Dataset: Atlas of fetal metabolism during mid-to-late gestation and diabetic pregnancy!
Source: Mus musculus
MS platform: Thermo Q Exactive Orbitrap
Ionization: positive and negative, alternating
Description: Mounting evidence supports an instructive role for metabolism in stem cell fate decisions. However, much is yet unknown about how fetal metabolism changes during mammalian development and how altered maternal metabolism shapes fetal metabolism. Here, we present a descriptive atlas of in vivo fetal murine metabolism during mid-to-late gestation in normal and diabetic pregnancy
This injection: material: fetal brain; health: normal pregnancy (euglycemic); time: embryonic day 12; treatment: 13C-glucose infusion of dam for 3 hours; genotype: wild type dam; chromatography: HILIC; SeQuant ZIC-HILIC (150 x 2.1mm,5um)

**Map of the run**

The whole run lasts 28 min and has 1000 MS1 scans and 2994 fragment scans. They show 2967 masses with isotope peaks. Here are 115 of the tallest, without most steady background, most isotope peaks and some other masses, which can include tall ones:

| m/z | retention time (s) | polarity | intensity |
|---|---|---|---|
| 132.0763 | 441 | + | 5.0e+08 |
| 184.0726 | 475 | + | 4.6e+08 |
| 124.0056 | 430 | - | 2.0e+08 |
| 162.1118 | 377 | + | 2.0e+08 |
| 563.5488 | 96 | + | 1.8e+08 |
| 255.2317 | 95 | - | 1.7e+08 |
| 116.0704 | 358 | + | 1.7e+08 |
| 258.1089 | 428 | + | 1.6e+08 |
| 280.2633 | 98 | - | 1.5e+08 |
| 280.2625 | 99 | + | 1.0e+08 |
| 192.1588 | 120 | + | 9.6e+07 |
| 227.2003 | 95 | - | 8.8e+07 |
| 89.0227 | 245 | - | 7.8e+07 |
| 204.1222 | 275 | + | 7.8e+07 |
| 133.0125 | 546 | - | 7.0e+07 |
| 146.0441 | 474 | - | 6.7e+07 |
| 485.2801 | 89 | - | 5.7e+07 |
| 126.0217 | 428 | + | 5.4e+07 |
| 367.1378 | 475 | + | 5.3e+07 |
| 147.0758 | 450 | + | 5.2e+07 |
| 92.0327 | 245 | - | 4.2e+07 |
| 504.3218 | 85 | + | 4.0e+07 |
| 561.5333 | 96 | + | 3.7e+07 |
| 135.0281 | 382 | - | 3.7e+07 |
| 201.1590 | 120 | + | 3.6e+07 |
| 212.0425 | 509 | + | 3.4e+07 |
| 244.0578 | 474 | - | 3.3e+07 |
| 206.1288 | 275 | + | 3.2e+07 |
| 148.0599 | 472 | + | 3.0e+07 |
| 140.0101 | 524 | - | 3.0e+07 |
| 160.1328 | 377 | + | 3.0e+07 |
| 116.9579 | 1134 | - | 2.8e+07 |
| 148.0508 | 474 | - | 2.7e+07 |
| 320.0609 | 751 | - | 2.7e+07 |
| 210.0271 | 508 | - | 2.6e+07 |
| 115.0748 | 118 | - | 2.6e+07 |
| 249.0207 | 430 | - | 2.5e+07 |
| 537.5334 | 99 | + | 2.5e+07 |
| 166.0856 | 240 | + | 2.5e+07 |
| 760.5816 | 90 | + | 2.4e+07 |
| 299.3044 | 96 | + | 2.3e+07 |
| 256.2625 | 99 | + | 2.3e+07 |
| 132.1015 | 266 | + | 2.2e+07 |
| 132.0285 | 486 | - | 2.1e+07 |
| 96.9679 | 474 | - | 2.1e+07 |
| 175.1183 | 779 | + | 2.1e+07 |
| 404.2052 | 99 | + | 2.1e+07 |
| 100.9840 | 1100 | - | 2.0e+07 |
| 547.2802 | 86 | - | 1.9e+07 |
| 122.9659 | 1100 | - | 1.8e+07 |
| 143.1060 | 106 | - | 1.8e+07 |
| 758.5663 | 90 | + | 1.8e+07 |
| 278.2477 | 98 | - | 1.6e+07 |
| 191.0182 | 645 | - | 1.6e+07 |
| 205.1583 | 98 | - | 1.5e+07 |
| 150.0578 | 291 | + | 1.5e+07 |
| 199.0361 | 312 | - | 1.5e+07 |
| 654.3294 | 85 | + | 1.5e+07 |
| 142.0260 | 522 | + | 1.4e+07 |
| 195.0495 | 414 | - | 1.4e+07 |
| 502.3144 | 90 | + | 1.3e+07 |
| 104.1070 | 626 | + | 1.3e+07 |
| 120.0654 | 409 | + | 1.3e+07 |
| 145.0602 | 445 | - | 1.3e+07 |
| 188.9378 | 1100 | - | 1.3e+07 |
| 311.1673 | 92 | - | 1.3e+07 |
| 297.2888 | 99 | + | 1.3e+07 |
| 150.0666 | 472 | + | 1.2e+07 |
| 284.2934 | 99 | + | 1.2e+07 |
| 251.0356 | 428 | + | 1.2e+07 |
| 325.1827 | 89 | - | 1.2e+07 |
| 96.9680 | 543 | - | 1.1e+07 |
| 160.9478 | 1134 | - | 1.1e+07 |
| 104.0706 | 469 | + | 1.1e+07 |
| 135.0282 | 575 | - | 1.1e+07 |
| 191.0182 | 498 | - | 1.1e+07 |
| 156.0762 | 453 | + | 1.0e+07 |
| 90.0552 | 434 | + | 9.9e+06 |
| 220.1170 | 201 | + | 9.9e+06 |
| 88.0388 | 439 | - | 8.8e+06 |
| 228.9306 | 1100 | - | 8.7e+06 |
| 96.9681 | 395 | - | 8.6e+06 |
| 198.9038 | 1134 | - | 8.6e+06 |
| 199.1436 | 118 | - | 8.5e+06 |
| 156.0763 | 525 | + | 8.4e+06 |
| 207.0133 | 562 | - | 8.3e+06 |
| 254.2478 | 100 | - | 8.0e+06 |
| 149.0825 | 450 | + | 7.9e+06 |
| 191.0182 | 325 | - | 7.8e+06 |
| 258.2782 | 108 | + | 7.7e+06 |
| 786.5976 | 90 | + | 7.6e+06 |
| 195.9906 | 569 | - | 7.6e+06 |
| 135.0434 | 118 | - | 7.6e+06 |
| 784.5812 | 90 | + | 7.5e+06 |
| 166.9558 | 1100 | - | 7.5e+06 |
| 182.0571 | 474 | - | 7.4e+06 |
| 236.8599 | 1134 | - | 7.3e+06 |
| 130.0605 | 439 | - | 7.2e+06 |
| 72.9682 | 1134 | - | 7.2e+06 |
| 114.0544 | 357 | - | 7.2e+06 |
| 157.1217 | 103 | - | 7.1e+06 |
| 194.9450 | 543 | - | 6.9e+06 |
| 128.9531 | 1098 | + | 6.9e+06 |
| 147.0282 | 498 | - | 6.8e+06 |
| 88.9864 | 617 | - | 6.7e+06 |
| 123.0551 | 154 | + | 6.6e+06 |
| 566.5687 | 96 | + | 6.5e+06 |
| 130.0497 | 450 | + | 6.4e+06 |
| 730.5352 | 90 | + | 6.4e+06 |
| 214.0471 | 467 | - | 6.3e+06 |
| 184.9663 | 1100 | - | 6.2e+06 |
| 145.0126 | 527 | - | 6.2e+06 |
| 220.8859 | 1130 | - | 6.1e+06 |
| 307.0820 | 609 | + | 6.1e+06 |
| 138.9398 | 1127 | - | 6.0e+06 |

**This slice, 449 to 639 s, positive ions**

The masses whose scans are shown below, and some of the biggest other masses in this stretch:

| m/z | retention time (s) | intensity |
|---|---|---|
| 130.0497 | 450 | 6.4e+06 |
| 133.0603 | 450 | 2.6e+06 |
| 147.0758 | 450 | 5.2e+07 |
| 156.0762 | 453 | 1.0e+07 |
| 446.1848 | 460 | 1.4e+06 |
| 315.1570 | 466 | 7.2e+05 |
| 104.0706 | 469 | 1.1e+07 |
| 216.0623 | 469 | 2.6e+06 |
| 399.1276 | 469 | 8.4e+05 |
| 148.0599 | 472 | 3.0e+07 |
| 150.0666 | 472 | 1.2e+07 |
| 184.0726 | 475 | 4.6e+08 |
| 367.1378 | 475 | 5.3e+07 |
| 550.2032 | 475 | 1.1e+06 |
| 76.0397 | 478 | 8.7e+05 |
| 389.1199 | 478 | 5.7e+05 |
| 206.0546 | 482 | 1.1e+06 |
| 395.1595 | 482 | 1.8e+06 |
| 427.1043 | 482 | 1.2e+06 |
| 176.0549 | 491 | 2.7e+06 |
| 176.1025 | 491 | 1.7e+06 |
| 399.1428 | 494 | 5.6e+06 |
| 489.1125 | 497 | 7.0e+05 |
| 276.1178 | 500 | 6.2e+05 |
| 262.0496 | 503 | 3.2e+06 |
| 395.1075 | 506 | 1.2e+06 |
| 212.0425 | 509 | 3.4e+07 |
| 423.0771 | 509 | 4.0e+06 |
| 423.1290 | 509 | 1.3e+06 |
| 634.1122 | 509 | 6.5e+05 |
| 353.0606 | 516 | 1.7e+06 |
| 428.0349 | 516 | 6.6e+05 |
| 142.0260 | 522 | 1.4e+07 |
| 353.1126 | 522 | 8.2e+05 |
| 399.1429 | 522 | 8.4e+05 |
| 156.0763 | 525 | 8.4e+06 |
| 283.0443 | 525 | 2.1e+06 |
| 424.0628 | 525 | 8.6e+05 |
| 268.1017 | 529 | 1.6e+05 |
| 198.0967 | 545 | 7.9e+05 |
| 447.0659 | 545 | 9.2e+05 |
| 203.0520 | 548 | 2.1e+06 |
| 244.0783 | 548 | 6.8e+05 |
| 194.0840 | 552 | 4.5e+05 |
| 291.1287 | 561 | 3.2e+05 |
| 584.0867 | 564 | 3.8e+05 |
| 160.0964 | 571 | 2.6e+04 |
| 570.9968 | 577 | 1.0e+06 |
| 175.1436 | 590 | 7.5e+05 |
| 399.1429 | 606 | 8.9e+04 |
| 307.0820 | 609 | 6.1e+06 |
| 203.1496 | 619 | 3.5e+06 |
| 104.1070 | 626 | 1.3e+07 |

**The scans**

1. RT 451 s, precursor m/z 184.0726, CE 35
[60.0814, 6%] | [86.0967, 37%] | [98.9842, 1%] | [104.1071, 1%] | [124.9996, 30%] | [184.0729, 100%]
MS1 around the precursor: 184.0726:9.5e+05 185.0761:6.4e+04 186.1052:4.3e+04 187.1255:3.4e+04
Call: Ion formula C5H15NO4P+; adduct and structure open.
Peak assignments: 60.0814 = C3H10N+; 86.0967 = C5H12N+; 124.9996 = C2H6O4P+; 184.0729 = C5H15NO4P+ (precursor)

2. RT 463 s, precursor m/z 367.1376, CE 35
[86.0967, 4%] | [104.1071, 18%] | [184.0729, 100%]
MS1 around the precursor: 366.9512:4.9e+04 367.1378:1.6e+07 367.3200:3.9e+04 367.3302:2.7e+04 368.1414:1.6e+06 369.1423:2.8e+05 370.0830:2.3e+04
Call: This mass peaks at the same time as that of scan 1, and together they fit one molecule, C5H14NO4P, as [M+H]+ there and [2M+H]+ here. That would make the ion C10H29N2O8P2+.
Peak assignments: 86.0967 = C5H12N+; 104.1071 = C5H14NO+; 184.0729 = C5H15NO4P+

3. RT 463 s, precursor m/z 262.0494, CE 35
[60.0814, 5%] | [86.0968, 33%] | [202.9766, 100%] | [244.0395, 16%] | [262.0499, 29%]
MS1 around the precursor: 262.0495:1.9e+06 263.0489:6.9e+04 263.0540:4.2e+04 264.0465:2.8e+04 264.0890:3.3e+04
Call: Formula C6H16NO6PS ([M+H]+), rings plus double bonds: 0. No structure assigned.
Peak assignments: 60.0814 = C3H10N+; 86.0968 = C5H12N+; 202.9766 = C3H8O6PS+; 244.0395 = C6H15NO5PS+; 262.0499 = C6H17NO6PS+ (precursor)

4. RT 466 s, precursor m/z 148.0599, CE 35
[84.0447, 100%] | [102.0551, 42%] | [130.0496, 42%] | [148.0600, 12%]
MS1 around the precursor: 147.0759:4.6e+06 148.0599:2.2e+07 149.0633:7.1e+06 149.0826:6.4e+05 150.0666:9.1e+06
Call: [M+H]+, C5H9NO4, NC(CCC(=O)O)C(=O)O, glutamic acid [level 2]. Class: Organic acids and derivatives > Carboxylic acids and derivatives.
Peak assignments: 84.0447 = C4H6NO+; 102.0551 = C4H8NO2+; 130.0496 = C5H8NO3+; 148.0600 = C5H10NO4+ (precursor)

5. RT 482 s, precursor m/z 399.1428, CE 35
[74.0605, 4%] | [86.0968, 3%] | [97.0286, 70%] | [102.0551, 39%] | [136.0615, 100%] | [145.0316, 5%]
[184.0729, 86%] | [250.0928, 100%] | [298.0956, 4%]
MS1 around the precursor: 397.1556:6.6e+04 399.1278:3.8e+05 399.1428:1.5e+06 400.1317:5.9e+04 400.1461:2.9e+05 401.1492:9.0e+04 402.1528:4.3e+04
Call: Level 3: C15H22N6O5S | [M+H]+ | S-adenosyl-L-methionine or isomer | C[S+](CCC(N)C(=O)[O-])CC1OC(n2cnc3c(N)ncnc32)C(O)C1O. (5-deoxyribonucleosides).
Peak assignments: 97.0286 = C5H5O2+; 102.0551 = C4H8NO2+; 136.0615 = C5H6N5+; 250.0928 = C10H12N5O3+; 298.0956 = C11H16N5O3S+

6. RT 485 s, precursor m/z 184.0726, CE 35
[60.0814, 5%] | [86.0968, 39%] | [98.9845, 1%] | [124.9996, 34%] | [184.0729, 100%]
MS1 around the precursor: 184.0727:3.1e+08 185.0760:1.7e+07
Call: Ion formula C5H15NO4P+; adduct and structure open.
Peak assignments: 60.0814 = C3H10N+; 86.0968 = C5H12N+; 124.9996 = C2H6O4P+; 184.0729 = C5H15NO4P+ (precursor)

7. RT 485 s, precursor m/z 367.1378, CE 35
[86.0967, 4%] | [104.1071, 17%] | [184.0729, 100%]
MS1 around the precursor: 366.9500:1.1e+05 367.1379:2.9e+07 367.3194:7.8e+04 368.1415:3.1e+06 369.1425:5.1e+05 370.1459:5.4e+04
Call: This mass peaks at the same time as that of scan 1, and the two masses fit one molecule, C5H14NO4P, as [M+H]+ there and [2M+H]+ here. The ion is then C10H29N2O8P2+.
Peak assignments: 104.1071 = C5H14NO+; 184.0729 = C5H15NO4P+

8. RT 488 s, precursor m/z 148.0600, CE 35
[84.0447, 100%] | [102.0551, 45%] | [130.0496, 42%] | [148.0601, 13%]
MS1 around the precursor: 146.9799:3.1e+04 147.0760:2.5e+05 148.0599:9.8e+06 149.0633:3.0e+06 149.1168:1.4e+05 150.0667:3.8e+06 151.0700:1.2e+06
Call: Neutral formula C5H9NO4 ([M+H]+); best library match glutamic acid, SMILES NC(CCC(=O)O)C(=O)O. Class: Carboxylic acids and derivatives.
Peak assignments: 84.0447 = C4H6NO+; 102.0551 = C4H8NO2+; 130.0496 = C5H8NO3+; 148.0601 = C5H10NO4+ (precursor)

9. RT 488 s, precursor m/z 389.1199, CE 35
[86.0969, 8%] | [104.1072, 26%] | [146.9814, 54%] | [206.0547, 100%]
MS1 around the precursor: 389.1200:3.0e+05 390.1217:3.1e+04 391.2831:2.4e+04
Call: This mass peaks at the same time as that of scan 1, and the two masses fit one molecule, C5H14NO4P, as [M+H]+ there and [2M+Na]+ here. Likely Phosphocholine, C[N+](C)(C)CCOP(=O)([O-])O (C5H14NO4P, [2M+Na]+). Another ion of the same compound would help confirm this.
Peak assignments: 86.0969 = C5H12N+; 104.1072 = C5H14NO+ choline; 206.0547 = C5H14NNaO4P+

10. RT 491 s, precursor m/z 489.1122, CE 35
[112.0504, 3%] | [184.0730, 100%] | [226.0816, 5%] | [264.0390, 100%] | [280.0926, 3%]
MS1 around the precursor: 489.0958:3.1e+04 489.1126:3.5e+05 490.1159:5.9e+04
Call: Neutral formula C14H26N4O11P2 ([M+H]+); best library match Citicoline, SMILES C[N+](C)(C)CCOP(=O)([O-])OP(=O)(O)OCC1OC(n2ccc(N)nc2=O)C(O)C1O. (Nucleosides, nucleotides, and analogues / Pyrimidine nucleotides).
Peak assignments: 112.0504 = C4H6N3O+; 184.0730 = C5H15NO4P+ phosphocholine head group; 226.0816 = C9H12N3O4+

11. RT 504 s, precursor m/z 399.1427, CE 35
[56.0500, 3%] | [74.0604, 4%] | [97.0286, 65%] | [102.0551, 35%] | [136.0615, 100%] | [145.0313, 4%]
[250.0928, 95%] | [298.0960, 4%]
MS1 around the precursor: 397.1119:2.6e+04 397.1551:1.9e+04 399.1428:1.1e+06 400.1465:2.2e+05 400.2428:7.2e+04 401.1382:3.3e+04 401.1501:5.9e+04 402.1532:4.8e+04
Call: [M+H]+, C15H22N6O5S, C[S+](CCC(N)C(=O)[O-])CC1OC(n2cnc3c(N)ncnc32)C(O)C1O, S-adenosyl-L-methionine [level 2]. Compound class: 5-deoxyribonucleosides.
Peak assignments: 56.0500 = C3H6N+; 74.0604 = C3H8NO+; 97.0286 = C5H5O2+; 102.0551 = C4H8NO2+; 136.0615 = C5H6N5+ protonated adenine; 145.0313 = C6H9O2S+; 250.0928 = C10H12N5O3+; 298.0960 = C11H16N5O3S+

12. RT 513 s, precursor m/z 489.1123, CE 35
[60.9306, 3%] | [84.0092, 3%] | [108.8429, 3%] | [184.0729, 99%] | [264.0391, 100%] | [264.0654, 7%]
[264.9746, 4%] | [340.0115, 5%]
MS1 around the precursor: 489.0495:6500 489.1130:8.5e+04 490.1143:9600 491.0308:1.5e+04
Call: Ion formula C14H27N4O11P2+; adduct and structure open. Class: Pyrimidine nucleotides.
Peak assignments: 184.0729 = C5H15NO4P+; 264.0654 = C8H16N3O3P2+

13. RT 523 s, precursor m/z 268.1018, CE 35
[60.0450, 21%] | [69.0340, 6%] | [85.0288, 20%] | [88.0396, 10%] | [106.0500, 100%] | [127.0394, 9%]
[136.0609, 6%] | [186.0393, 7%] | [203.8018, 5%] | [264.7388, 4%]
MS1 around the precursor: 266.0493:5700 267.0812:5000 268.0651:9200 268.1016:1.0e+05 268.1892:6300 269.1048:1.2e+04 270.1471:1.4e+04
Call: Ion C9H18NO8+, likely [M+H]+ of C9H17NO8; structure open.
Chance of each structure for C9H17NO8 [M+H]+: 15% O-(alpha-mannosyl)-serine, NC(COC1OC(CO)C(O)C(O)C1O)C(=O)O; 15% O=C(O)C(CO)NC1OC(CO)C(O)C(O)C1O; 70% other
Peak assignments: 60.0450 = C2H6NO+; 69.0340 = C4H5O+; 85.0288 = C4H5O2+; 88.0396 = C3H6NO2+; 106.0500 = C3H8NO3+; 127.0394 = C6H7O3+; 136.0609 = C4H10NO4+; 186.0393 = C7H8NO5+

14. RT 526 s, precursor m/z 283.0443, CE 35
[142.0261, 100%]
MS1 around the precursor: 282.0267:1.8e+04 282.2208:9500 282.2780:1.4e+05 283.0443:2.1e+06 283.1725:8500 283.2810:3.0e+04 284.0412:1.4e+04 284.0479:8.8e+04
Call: Ion formula C4H17N2O8P2+; adduct and structure open.
Peak assignments: 142.0261 = C2H9NO4P+

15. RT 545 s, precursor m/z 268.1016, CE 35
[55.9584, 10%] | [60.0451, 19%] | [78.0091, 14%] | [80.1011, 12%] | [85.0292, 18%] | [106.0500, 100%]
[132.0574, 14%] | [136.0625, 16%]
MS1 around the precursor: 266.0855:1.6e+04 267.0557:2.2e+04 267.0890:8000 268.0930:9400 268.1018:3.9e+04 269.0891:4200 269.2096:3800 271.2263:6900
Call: Ion C9H18NO8+, likely [M+H]+ of C9H17NO8; structure open.
Chance of each structure for C9H17NO8 [M+H]+: 41% O-(alpha-mannosyl)-serine, NC(COC1OC(CO)C(O)C(O)C1O)C(=O)O; 4% NC(=O)C(CO)OC1OC(CO)C(O)C(O)C1O; 55% other
Peak assignments: 60.0451 = C2H6NO+; 85.0292 = C4H5O2+; 106.0500 = C3H8NO3+

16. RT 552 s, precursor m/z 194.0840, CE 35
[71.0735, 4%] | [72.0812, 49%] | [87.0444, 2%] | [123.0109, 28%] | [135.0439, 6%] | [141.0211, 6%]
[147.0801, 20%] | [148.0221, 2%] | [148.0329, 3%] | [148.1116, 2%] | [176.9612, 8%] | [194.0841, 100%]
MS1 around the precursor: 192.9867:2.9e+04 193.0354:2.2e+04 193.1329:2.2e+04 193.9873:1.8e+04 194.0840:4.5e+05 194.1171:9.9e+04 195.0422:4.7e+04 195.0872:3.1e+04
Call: Ion formula C7H16NO3S+; adduct and structure open. Another ion of the same compound would help confirm this.
Peak assignments: 72.0812 = C4H10N+; 123.0109 = C3H7O3S+; 194.0841 = C7H16NO3S+ (precursor)

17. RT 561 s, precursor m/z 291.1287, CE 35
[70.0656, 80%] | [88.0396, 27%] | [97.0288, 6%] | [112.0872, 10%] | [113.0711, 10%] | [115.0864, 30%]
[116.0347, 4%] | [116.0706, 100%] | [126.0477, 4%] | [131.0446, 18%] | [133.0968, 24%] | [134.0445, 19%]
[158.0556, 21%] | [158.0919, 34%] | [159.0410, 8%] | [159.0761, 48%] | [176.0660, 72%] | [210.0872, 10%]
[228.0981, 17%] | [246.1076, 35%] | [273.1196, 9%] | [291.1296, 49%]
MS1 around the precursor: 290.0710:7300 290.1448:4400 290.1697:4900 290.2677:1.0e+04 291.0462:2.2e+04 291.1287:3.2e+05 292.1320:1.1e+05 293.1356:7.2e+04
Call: [M+H]+ of Argininosuccinic acid (C10H18N4O6); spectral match. O=C(O)C(N)CCCNC(=N)NC(CC(=O)O)C(=O)O. Belongs to Organic acids and derivatives > Carboxylic acids and derivatives.
Peak assignments: 70.0656 = C4H8N+; 88.0396 = C3H6NO2+; 112.0872 = C5H10N3+; 113.0711 = C5H9N2O+; 115.0864 = C5H11N2O+; 116.0706 = C5H10NO2+; 131.0446 = C4H7N2O3+; 133.0968 = C5H13N2O2+; 134.0445 = C4H8NO4+; 158.0556 = C5H8N3O3+; 159.0761 = C6H11N2O3+; 176.0660 = C5H10N3O4+; 210.0872 = C9H12N3O3+; 228.0981 = C9H14N3O4+; 246.1076 = C9H16N3O5+; 273.1196 = C10H17N4O5+; 291.1296 = C10H19N4O6+ (precursor)

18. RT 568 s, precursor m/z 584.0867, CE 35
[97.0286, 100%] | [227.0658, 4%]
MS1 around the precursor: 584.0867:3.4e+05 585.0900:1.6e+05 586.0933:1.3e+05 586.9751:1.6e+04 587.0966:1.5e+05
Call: Neutral formula C15H24N2O17P2 ([M+NH4]+); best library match Uridine diphosphate glucose, SMILES O=c1nc(O)ccn1C1OC(COP(=O)(O)OP(=O)(O)OC2OC(CO)C(O)C(O)C2O)C(O)C1O. Isomers are not excluded. Belongs to Nucleosides, nucleotides, and analogues > Pyrimidine nucleotides.
Peak assignments: 97.0286 = C5H5O2+; 227.0658 = C9H11N2O5+

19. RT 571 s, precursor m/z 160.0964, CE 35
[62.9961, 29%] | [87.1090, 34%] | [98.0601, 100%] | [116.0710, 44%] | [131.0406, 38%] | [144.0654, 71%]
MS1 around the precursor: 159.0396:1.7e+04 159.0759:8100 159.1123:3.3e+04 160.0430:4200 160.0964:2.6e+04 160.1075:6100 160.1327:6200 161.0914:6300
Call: Ion formula C7H14NO3+; adduct and structure open.
Peak assignments: 98.0601 = C5H8NO+; 116.0710 = C5H10NO2+; 144.0654 = C6H10NO3+

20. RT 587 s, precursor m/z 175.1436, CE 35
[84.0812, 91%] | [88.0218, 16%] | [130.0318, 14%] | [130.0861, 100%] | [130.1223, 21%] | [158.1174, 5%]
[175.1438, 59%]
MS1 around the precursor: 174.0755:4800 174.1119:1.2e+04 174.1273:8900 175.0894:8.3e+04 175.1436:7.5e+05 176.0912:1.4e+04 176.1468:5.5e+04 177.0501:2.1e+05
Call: Ion C8H19N2O2+, likely [M+H]+ of C8H18N2O2; structure open. Class: Carboxylic acids and derivatives.
Chance of each structure for C8H18N2O2 [M+H]+: 38% N6,N6-Dimethyllysine, CN(C)CCCCC(N)C(=O)O; 5% 2-amino-6-(ethylamino)hexanoic acid, CCNCCCCC(N)C(=O)O; 57% other
Peak assignments: 84.0812 = C5H10N+; 130.0861 = C6H12NO2+; 130.1223 = C7H16NO+; 158.1174 = C8H16NO2+; 175.1438 = C8H19N2O2+ (precursor)

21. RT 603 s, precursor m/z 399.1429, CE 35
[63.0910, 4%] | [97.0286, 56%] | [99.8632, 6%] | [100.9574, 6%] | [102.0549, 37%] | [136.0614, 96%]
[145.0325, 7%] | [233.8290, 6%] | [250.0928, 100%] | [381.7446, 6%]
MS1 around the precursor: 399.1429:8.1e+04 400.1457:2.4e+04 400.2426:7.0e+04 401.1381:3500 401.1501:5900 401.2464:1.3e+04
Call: Ion formula C15H23N6O5S+; adduct and structure open. Class: 5'-deoxyribonucleosides.
Peak assignments: 97.0286 = C5H5O2+; 102.0549 = C4H8NO2+; 136.0614 = C5H6N5+; 145.0325 = C6H9O2S+; 250.0928 = C10H12N5O3+

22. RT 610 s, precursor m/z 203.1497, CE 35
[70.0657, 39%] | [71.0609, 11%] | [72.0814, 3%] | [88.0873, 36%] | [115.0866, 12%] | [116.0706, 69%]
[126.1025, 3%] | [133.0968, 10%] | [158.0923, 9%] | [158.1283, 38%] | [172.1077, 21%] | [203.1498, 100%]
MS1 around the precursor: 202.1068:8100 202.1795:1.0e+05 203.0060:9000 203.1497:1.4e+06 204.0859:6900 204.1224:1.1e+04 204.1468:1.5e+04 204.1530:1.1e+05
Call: Symmetric dimethylarginine, C8H18N4O2, [M+H]+, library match (level 2). SMILES CN=C(NC)NCCCC(N)C(=O)O Could also be N,N-dimethylarginine (CN(C)C(N)=NCCCC(N)C(=O)O). (Carboxylic acids and derivatives).
Peak assignments: 70.0657 = C4H8N+; 71.0609 = C3H7N2+; 72.0814 = C4H10N+; 88.0873 = C3H10N3+; 115.0866 = C5H11N2O+; 116.0706 = C5H10NO2+; 126.1025 = C6H12N3+; 133.0968 = C5H13N2O2+; 158.1283 = C7H16N3O+; 172.1077 = C7H14N3O2+; 203.1498 = C8H19N4O2+ (precursor)

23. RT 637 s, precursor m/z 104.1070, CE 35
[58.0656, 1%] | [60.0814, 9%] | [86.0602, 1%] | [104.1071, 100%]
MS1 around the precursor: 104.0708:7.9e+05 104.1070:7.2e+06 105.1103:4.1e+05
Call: [M]+ of C5H14NO: Choline, C[N+](C)(C)CCO. Class: Organonitrogen compounds.
Chance of each structure for C5H14NO [M]+: 93% Choline, C[N+](C)(C)CCO; 7% other
Peak assignments: 58.0656 = C3H8N+ dimethyliminium; 60.0814 = C3H10N+ protonated trimethylamine; 104.1071 = C5H14NO+ (precursor)

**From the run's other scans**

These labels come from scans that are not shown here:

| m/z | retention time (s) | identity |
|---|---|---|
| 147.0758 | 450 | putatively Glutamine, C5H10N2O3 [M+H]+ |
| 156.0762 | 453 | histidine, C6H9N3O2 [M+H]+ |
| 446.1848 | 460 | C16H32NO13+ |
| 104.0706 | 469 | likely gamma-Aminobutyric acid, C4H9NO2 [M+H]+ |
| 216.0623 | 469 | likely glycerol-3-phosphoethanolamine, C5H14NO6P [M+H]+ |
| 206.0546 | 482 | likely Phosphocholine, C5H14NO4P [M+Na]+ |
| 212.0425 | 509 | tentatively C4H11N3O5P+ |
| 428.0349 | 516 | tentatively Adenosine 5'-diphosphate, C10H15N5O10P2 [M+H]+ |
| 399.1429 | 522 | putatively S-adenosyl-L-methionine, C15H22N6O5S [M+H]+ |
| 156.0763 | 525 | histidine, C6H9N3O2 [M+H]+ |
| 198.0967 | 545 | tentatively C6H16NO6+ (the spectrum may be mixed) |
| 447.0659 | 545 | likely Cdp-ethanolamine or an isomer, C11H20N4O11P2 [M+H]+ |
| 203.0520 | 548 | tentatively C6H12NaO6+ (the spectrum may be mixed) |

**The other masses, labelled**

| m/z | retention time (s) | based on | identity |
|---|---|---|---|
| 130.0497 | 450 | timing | probably [M+H-NH3]+ of the molecule that gives 147.0758 (putatively Glutamine) |
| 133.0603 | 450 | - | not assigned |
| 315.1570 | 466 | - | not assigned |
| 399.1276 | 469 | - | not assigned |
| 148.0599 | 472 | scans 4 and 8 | putatively glutamic acid, C5H9NO4 [M+H]+ |
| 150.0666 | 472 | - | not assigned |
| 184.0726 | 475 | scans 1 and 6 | C5H15NO4P+, which with 367.1378 fits [M+H]+ of C5H14NO4P |
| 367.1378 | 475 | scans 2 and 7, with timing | probably [2M+H]+ of the molecule that gives 184.0726 (C5H14NO4P) |
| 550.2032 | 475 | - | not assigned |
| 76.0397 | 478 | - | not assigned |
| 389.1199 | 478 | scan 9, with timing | probably [2M+Na]+ of the molecule that gives 206.0546 (likely Phosphocholine) |
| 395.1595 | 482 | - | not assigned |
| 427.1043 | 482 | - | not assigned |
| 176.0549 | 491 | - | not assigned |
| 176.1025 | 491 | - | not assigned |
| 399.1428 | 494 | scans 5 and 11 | putatively S-adenosyl-L-methionine, C15H22N6O5S [M+H]+ |
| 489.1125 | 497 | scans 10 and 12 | putatively Citicoline, C14H26N4O11P2 [M+H]+ |
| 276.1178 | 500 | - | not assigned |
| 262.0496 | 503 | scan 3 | probably C6H16NO6PS [M+H]+ |
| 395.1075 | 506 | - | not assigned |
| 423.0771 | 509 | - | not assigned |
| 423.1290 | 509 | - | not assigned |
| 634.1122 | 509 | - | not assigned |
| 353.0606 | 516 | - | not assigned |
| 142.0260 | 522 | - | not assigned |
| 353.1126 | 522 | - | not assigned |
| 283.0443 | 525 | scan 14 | C4H17N2O8P2+ |
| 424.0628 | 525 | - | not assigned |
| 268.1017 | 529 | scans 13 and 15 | probably C9H17NO8 [M+H]+ |
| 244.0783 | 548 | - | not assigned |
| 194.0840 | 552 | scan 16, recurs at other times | probably C7H16NO3S+ (perhaps background, or a peak's tail) |
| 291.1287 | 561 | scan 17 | putatively Argininosuccinic acid, C10H18N4O6 [M+H]+ |
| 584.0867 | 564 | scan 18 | putatively Uridine diphosphate glucose or an isomer, C15H24N2O17P2 [M+NH4]+ |
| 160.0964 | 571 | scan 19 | C7H14NO3+ |
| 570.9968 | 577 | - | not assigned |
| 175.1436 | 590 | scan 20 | probably C8H18N2O2 [M+H]+ |
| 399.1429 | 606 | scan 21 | C15H23N6O5S+ |
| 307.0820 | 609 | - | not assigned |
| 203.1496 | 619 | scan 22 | putatively Symmetric dimethylarginine or an isomer, C8H18N4O2 [M+H]+ |
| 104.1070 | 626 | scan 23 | Choline, C5H14NO [M]+ |

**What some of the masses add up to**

- At 450 s, 2 masses probably come from one molecule, putatively Glutamine (C5H10N2O3): 147.0758 [M+H]+ and 130.0497 [M+H-NH3]+.
- At 475 s, 2 masses probably come from one molecule, C5H14NO4P: 184.0726 [M+H]+ and 367.1378 [2M+H]+.
- At 482 s, 2 masses probably come from one molecule, likely Phosphocholine (C5H14NO4P): 206.0546 [M+Na]+ and 389.1199 [2M+Na]+.